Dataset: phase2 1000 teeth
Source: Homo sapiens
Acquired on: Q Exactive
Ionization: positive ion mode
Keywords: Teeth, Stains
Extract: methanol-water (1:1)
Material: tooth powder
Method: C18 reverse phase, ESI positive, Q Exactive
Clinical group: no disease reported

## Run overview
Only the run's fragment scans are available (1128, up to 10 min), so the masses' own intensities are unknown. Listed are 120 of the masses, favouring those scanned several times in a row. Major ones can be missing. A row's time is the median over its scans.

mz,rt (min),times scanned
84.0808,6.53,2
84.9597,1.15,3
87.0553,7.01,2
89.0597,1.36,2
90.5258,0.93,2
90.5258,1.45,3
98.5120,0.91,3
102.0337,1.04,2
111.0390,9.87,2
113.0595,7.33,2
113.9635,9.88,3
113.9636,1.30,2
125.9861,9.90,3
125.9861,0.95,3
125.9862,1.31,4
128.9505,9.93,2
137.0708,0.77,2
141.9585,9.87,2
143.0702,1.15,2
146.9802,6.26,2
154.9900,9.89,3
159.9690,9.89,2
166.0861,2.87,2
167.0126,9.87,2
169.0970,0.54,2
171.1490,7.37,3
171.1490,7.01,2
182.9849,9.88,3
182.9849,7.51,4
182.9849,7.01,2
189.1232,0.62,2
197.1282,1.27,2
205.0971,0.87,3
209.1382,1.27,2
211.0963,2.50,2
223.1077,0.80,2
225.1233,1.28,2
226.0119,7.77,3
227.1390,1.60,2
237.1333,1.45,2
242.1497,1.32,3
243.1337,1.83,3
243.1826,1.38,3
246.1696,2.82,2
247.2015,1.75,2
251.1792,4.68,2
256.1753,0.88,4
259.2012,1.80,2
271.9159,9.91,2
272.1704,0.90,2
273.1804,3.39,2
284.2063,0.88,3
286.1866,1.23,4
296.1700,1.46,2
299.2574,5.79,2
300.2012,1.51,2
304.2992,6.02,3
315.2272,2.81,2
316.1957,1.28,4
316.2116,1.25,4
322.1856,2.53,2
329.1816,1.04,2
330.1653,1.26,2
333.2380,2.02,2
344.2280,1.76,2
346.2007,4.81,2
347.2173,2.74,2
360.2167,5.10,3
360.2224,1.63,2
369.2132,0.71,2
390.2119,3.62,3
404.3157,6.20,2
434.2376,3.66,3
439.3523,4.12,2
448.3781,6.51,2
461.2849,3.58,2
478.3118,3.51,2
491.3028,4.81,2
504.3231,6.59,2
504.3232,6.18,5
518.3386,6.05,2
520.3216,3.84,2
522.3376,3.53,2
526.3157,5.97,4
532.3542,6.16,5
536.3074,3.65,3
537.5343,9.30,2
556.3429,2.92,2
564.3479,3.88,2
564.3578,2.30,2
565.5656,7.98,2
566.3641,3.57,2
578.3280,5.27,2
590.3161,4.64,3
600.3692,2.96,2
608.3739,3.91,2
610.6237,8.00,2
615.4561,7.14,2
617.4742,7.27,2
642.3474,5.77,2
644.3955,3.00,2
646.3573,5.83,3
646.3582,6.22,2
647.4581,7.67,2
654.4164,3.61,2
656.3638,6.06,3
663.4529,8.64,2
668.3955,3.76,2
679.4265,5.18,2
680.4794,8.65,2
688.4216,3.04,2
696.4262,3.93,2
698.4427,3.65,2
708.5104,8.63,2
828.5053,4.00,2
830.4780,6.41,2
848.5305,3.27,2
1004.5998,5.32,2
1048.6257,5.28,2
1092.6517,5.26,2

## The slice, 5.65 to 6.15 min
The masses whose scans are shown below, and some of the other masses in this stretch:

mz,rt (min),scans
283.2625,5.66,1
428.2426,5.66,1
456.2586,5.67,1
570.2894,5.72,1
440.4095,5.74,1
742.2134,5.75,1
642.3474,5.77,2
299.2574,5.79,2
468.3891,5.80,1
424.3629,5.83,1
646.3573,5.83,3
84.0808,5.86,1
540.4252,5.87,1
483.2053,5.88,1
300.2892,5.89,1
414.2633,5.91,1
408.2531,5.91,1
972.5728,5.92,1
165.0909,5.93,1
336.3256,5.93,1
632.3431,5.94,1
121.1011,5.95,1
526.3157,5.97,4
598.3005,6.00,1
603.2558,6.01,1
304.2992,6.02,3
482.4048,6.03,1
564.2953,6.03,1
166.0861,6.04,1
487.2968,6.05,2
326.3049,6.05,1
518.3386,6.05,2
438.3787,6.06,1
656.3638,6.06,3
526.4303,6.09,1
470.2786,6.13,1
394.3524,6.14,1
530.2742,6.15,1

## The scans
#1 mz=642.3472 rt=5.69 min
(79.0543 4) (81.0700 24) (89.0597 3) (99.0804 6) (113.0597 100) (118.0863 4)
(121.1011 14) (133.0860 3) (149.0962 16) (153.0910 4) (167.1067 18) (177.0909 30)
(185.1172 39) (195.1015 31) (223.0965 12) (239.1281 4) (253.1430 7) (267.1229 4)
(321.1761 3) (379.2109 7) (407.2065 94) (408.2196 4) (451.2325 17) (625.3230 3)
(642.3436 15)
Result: C32H52NO12+; most likely C32H48O12 as [M+NH4]+. No structure assigned. This scan alone may not settle the call.
Peak assignments:
- 81.0700 = C6H9+
- 99.0804 = C6H11O+
- 113.0597 = C6H9O2+
- 121.1011 = C9H13+
- 149.0962 = C10H13O+
- 153.0910 = C9H13O2+
- 167.1067 = C10H15O2+
- 177.0909 = C11H13O2+
- 185.1172 = C10H17O3+
- 195.1015 = C11H15O3+
- 223.0965 = C12H15O4+
- 253.1430 = C14H21O4+
- 267.1229 = C14H19O5+
- 379.2109 = C21H31O6+
- 407.2065 = C22H31O7+
- 451.2325 = C24H35O8+
- 642.3436 = precursor

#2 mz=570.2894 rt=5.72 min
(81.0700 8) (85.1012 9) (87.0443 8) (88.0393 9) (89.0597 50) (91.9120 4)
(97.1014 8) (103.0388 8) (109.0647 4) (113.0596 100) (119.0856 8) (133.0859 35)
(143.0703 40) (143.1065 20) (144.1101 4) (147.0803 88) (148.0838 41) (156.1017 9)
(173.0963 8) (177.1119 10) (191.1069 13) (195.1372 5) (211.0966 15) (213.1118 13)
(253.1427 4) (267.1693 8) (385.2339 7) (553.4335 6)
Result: Fragments with one fitting formula: 156.1017 C8H14NO2+, 143.1065 C8H15O2+, 143.0703 C7H11O3+, 133.0859 C6H13O3+, 119.0856 C9H11+, 113.0596 C6H9O2+, 103.0388 C4H7O3+, 97.1014 C7H13+, 89.0597 C4H9O2+, 88.0393 C3H6NO2+, 87.0443 C4H7O2+, 85.1012 C6H13+, 81.0700 C6H9+. Formula: undetermined. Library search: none.

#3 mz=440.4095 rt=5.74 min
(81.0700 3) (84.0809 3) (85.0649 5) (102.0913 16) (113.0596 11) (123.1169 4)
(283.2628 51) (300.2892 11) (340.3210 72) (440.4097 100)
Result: C27H54NO3+; most likely C27H53NO3 as [M+H]+. No structure assigned. Class: Fatty Acyls.
Peak assignments:
- 84.0809 = C5H10N+
- 85.0649 = C5H9O+
- 102.0913 = C5H12NO+
- 113.0596 = C6H9O2+
- 123.1169 = C9H15+
- 283.2628 = C18H35O2+
- 300.2892 = C18H38NO2+
- 340.3210 = C21H42NO2+
- 440.4097 = precursor
Chance of each structure for C27H53NO3 [M+H]+:
- 0.20 CCCCCCCCCCCCCCCC(=O)OCCN1C(C)(C)CC(O)CC1(C)C (in silico)
- 0.80 not listed

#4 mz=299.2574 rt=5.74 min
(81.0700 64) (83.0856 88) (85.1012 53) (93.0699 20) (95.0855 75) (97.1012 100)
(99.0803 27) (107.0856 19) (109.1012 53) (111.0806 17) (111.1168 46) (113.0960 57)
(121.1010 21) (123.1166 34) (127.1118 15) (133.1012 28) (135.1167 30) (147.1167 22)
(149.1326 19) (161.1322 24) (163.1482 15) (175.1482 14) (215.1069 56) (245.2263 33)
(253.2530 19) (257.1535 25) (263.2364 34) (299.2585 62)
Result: Ion formula C18H35O3+; adduct and structure open.
Peak assignments:
- 81.0700 = C6H9+
- 83.0856 = C6H11+
- 85.1012 = C6H13+
- 93.0699 = C7H9+
- 95.0855 = C7H11+
- 97.1012 = C7H13+
- 99.0803 = C6H11O+
- 107.0856 = C8H11+
- 109.1012 = C8H13+
- 111.0806 = C7H11O+
- 111.1168 = C8H15+
- 113.0960 = C7H13O+
- 121.1010 = C9H13+
- 123.1166 = C9H15+
- 127.1118 = C8H15O+
- 133.1012 = C10H13+
- 135.1167 = C10H15+
- 147.1167 = C11H15+
- 149.1326 = C11H17+
- 161.1322 = C12H17+
- 163.1482 = C12H19+
- 245.2263 = C18H29+
- 253.2530 = C17H33O+
- 263.2364 = C18H31O+
- 299.2585 = precursor

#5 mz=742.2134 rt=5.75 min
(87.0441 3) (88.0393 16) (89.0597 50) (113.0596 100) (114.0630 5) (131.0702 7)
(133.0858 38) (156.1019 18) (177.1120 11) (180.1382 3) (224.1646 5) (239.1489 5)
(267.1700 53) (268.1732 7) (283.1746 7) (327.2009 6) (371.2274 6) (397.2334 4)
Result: Fragments with one fitting formula: 156.1019 C8H14NO2+, 133.0858 C6H13O3+, 131.0702 C6H11O3+, 113.0596 C6H9O2+, 89.0597 C4H9O2+, 88.0393 C3H6NO2+. Tentative formulas, best first: C27H40N3O21+, score 0.25. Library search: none.

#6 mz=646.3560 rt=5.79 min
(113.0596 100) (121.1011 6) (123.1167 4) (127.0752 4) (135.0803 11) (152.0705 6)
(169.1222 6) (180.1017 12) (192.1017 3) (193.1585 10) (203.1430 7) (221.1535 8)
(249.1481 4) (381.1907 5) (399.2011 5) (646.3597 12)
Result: Ion formula C35H52NO10+; adduct and structure open.
Peak assignments:
- 113.0596 = C6H9O2+
- 121.1011 = C9H13+
- 123.1167 = C9H15+
- 127.0752 = C7H11O2+
- 135.0803 = C9H11O+
- 152.0705 = C8H10NO2+
- 169.1222 = C10H17O2+
- 180.1017 = C10H14NO2+
- 193.1585 = C13H21O+
- 203.1430 = C14H19O+
- 221.1535 = C14H21O2+
- 249.1481 = C15H21O3+
- 381.1907 = C20H29O7+
- 399.2011 = C20H31O8+
- 646.3597 = precursor

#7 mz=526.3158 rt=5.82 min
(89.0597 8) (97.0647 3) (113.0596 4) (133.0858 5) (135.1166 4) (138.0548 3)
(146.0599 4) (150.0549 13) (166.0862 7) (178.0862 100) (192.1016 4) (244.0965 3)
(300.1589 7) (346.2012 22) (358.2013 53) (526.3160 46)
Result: Ion formula probably C31H44NO6+.
Peak assignments:
- 135.1166 = C10H15+
- 150.0549 = C8H8NO2+
- 166.0862 = C9H12NO2+
- 178.0862 = C10H12NO2+
- 300.1589 = C18H22NO3+
- 346.2012 = C20H28NO4+
- 358.2013 = C21H28NO4+
- 526.3160 = precursor

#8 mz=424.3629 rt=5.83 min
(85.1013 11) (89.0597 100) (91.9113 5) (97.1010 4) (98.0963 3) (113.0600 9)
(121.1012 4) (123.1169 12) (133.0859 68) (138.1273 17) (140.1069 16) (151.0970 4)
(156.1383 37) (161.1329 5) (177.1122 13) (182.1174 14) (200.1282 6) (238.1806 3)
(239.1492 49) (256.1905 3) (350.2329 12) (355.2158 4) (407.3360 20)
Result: Ion formula C22H50NO6+; adduct and structure open. Class: Organooxygen compounds.
Peak assignments:
- 85.1013 = C6H13+
- 97.1010 = C7H13+
- 113.0600 = C6H9O2+
- 123.1169 = C9H15+
- 151.0970 = C6H15O4+
- 156.1383 = C9H18NO+
- 161.1329 = C12H17+
- 182.1174 = C10H16NO2+
- 200.1282 = C10H18NO3+
- 239.1492 = C10H23O6+
- 407.3360 = C22H47O6+

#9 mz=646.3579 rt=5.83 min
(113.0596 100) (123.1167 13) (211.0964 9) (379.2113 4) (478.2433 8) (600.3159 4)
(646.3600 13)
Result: Ion formula probably C35H52NO10+.
Peak assignments:
- 113.0596 = C6H9O2+
- 123.1167 = C9H15+
- 211.0964 = C11H15O4+
- 478.2433 = C25H36NO8+
- 646.3600 = precursor

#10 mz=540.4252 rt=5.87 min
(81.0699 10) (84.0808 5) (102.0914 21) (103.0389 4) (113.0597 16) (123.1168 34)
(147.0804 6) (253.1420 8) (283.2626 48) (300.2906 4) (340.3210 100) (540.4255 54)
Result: C31H58NO6+; most likely C31H57NO6 as [M+H]+. No structure assigned. Class: Fatty Acyls.
Peak assignments:
- 81.0699 = C6H9+
- 84.0808 = C5H10N+
- 102.0914 = C5H12NO+
- 103.0389 = C4H7O3+
- 113.0597 = C6H9O2+
- 123.1168 = C9H15+
- 147.0804 = C10H11O+
- 283.2626 = C18H35O2+
- 300.2906 = C18H38NO2+
- 340.3210 = C21H42NO2+
- 540.4255 = precursor
Chance of each structure for C31H57NO6 [M+H]+:
- 0.23 CCCCCCCCCCCCCCCC(=O)OCCN1C(C)(C)CC(OC(=O)CCC(=O)O)CC1(C)C (in silico)
- 0.77 not listed

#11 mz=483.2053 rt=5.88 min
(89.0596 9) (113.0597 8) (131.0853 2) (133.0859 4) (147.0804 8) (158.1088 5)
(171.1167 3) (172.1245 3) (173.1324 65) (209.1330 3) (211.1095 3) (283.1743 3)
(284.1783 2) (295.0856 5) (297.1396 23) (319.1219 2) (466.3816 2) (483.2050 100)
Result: Fragments with one fitting formula: 173.1324 C13H17+, 133.0859 C6H13O3+, 113.0597 C6H9O2+, 89.0596 C4H9O2+. Tentative formulas, best first: C24H37O6P2+, score 0.17. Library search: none.

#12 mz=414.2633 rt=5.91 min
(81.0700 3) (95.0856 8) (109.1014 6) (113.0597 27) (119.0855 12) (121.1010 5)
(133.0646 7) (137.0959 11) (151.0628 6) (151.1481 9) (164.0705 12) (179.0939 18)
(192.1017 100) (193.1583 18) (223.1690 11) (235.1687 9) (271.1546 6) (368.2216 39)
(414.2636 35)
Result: C25H36NO4+; most likely C25H35NO4 as [M+H]+. No structure assigned.
Peak assignments:
- 95.0856 = C7H11+
- 109.1014 = C8H13+
- 113.0597 = C6H9O2+
- 119.0855 = C9H11+
- 121.1010 = C9H13+
- 133.0646 = C9H9O+
- 137.0959 = C9H13O+
- 151.1481 = C11H19+
- 164.0705 = C9H10NO2+
- 179.0939 = C10H13NO2+•
- 192.1017 = C11H14NO2+
- 193.1583 = C13H21O+
- 223.1690 = C14H23O2+
- 235.1687 = C15H23O2+
- 368.2216 = C23H30NO3+
- 414.2636 = precursor

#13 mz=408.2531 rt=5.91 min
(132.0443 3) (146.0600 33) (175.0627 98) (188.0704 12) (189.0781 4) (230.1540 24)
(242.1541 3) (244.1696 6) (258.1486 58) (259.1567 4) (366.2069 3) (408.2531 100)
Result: Ion formula C26H34NO3+; adduct and structure open.
Peak assignments:
- 146.0600 = C9H8NO+
- 175.0627 = C10H9NO2+•
- 188.0704 = C11H10NO2+
- 230.1540 = C15H20NO+
- 244.1696 = C16H22NO+
- 258.1486 = C16H20NO2+
- 408.2531 = precursor

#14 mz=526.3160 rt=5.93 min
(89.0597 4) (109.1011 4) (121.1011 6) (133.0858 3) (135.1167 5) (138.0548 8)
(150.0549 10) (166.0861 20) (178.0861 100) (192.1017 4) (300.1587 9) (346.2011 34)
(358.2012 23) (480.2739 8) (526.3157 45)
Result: Ion formula probably C31H44NO6+.
Peak assignments:
- 121.1011 = C9H13+
- 135.1167 = C10H15+
- 138.0548 = C7H8NO2+
- 150.0549 = C8H8NO2+
- 166.0861 = C9H12NO2+
- 178.0861 = C10H12NO2+
- 192.1017 = C11H14NO2+
- 300.1587 = C18H22NO3+
- 346.2011 = C20H28NO4+
- 358.2012 = C21H28NO4+
- 480.2739 = C29H38NO5+
- 526.3157 = precursor

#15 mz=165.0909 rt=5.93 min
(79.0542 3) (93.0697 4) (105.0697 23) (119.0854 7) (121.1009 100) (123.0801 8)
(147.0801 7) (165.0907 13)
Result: Ion formula C10H13O2+; adduct and structure open. Class: Benzene and substituted derivatives.
Peak assignments:
- 93.0697 = C7H9+
- 105.0697 = C8H9+
- 119.0854 = C9H11+
- 121.1009 = C9H13+
- 123.0801 = C8H11O+
- 147.0801 = C10H11O+
- 165.0907 = precursor

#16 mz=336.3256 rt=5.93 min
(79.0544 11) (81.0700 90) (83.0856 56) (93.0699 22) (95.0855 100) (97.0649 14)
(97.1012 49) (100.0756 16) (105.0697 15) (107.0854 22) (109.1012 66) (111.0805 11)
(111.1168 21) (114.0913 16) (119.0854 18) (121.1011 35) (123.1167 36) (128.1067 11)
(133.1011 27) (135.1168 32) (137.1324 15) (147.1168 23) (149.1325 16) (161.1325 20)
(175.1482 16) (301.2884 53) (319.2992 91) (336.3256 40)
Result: C22H42NO+; most likely C22H41NO as [M+H]+. No structure assigned.
Peak assignments:
- 79.0544 = C6H7+
- 81.0700 = C6H9+
- 83.0856 = C6H11+
- 93.0699 = C7H9+
- 95.0855 = C7H11+
- 97.0649 = C6H9O+
- 97.1012 = C7H13+
- 100.0756 = C5H10NO+
- 105.0697 = C8H9+
- 107.0854 = C8H11+
- 109.1012 = C8H13+
- 111.0805 = C7H11O+
- 111.1168 = C8H15+
- 114.0913 = C6H12NO+
- 119.0854 = C9H11+
- 121.1011 = C9H13+
- 123.1167 = C9H15+
- 128.1067 = C7H14NO+
- 133.1011 = C10H13+
- 135.1168 = C10H15+
- 137.1324 = C10H17+
- 147.1168 = C11H15+
- 149.1325 = C11H17+
- 161.1325 = C12H17+
- 175.1482 = C13H19+
- 301.2884 = C22H37+
- 319.2992 = C22H39O+
- 336.3256 = precursor

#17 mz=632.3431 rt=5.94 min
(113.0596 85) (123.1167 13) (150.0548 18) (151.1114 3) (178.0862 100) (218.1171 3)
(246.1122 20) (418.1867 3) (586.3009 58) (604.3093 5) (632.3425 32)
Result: Precursor loses C2H6O to 586.3009. Tentative formulas, best first: C34H50NO10+, score 0.53. If C34H50NO10+: assigned product ions: 604.3093 C32H46NO10+, 586.3009 C32H44NO9+, 246.1122 C14H16NO3+, 178.0862 C10H12NO2+, 150.0548 C8H8NO2+, 123.1167 C9H15+, 113.0596 C6H9O2+. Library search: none.

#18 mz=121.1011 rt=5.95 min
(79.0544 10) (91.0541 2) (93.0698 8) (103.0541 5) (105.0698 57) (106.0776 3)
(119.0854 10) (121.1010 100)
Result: Ion formula C9H13+; adduct and structure open. Class: Benzene and substituted derivatives.
Peak assignments:
- 79.0544 = C6H7+
- 91.0541 = C7H7+
- 93.0698 = C7H9+
- 105.0698 = C8H9+
- 121.1010 = precursor

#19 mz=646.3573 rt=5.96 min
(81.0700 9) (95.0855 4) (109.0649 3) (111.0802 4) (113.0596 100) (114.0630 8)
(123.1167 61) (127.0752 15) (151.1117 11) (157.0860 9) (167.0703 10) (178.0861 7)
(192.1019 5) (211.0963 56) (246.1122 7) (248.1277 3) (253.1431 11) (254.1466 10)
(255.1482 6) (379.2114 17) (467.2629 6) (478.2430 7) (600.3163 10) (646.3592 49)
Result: Ion formula probably C35H52NO10+.
Peak assignments:
- 81.0700 = C6H9+
- 111.0802 = C7H11O+
- 113.0596 = C6H9O2+
- 123.1167 = C9H15+
- 127.0752 = C7H11O2+
- 151.1117 = C10H15O+
- 157.0860 = C8H13O3+
- 167.0703 = C9H11O3+
- 178.0861 = C10H12NO2+
- 192.1019 = C11H14NO2+
- 211.0963 = C11H15O4+
- 246.1122 = C14H16NO3+
- 253.1431 = C14H21O4+
- 379.2114 = C21H31O6+
- 467.2629 = C25H39O8+
- 478.2430 = C25H36NO8+
- 600.3163 = C33H46NO9+
- 646.3592 = precursor

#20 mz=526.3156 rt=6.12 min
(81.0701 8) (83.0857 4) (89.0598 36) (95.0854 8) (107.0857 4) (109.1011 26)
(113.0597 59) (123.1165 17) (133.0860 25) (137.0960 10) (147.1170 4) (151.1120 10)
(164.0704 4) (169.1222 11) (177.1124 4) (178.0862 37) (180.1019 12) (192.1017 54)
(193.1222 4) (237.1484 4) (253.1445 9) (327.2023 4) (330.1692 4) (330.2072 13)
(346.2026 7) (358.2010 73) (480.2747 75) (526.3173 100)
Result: Ion formula probably C31H44NO6+.
Peak assignments:
- 81.0701 = C6H9+
- 83.0857 = C6H11+
- 95.0854 = C7H11+
- 107.0857 = C8H11+
- 109.1011 = C8H13+
- 113.0597 = C6H9O2+
- 123.1165 = C9H15+
- 137.0960 = C9H13O+
- 147.1170 = C11H15+
- 151.1120 = C10H15O+
- 164.0704 = C9H10NO2+
- 169.1222 = C10H17O2+
- 178.0862 = C10H12NO2+
- 180.1019 = C10H14NO2+
- 192.1017 = C11H14NO2+
- 193.1222 = C12H17O2+
- 237.1484 = C14H21O3+
- 330.1692 = C19H24NO4+
- 330.2072 = C20H28NO3+
- 358.2010 = C21H28NO4+
- 480.2747 = C29H38NO5+
- 526.3173 = precursor

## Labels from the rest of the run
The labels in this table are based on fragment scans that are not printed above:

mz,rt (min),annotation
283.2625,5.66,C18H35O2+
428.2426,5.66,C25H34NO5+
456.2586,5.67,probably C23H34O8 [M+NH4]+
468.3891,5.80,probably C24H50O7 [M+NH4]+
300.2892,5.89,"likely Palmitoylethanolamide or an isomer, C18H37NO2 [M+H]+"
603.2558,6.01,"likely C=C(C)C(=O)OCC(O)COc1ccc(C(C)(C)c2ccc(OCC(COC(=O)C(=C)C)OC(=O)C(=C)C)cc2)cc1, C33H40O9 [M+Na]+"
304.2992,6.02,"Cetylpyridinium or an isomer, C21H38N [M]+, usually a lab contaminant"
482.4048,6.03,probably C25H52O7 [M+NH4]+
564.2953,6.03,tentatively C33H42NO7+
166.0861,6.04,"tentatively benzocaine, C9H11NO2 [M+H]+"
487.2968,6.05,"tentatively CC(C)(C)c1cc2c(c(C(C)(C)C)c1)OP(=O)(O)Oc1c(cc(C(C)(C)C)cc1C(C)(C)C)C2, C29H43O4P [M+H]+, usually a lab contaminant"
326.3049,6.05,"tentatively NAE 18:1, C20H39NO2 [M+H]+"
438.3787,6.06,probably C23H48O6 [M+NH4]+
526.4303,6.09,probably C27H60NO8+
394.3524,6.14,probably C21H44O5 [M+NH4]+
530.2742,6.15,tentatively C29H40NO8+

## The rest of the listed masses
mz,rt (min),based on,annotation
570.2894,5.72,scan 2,unknown
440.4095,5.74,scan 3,probably C27H53NO3 [M+H]+
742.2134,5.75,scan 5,unknown
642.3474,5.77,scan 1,probably C32H48O12 [M+NH4]+
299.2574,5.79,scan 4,C18H35O3+
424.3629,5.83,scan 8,C22H50NO6+
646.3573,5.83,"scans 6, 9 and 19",C35H52NO10+
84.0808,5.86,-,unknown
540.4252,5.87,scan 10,probably C31H57NO6 [M+H]+
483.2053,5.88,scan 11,unknown
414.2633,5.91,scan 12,probably C25H35NO4 [M+H]+
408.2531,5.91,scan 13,C26H34NO3+
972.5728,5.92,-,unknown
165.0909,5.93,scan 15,C10H13O2+
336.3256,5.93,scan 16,probably C22H41NO [M+H]+
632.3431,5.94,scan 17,unknown
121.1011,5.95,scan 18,C9H13+
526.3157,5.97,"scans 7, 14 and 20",tentatively C31H44NO6+
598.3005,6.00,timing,probably [M+NH4]+ of the molecule that gives 603.2558 (C33H40O9)
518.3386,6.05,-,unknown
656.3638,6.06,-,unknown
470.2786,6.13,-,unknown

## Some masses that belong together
- At 6.01 min, 2 masses probably come from one molecule, likely C=C(C)C(=O)OCC(O)COc1ccc(C(C)(C)c2ccc(OCC(COC(=O)C(=C)C)OC(=O)C(=C)C)cc2)cc1 (C33H40O9): 603.2558 [M+Na]+ and 598.3005 [M+NH4]+.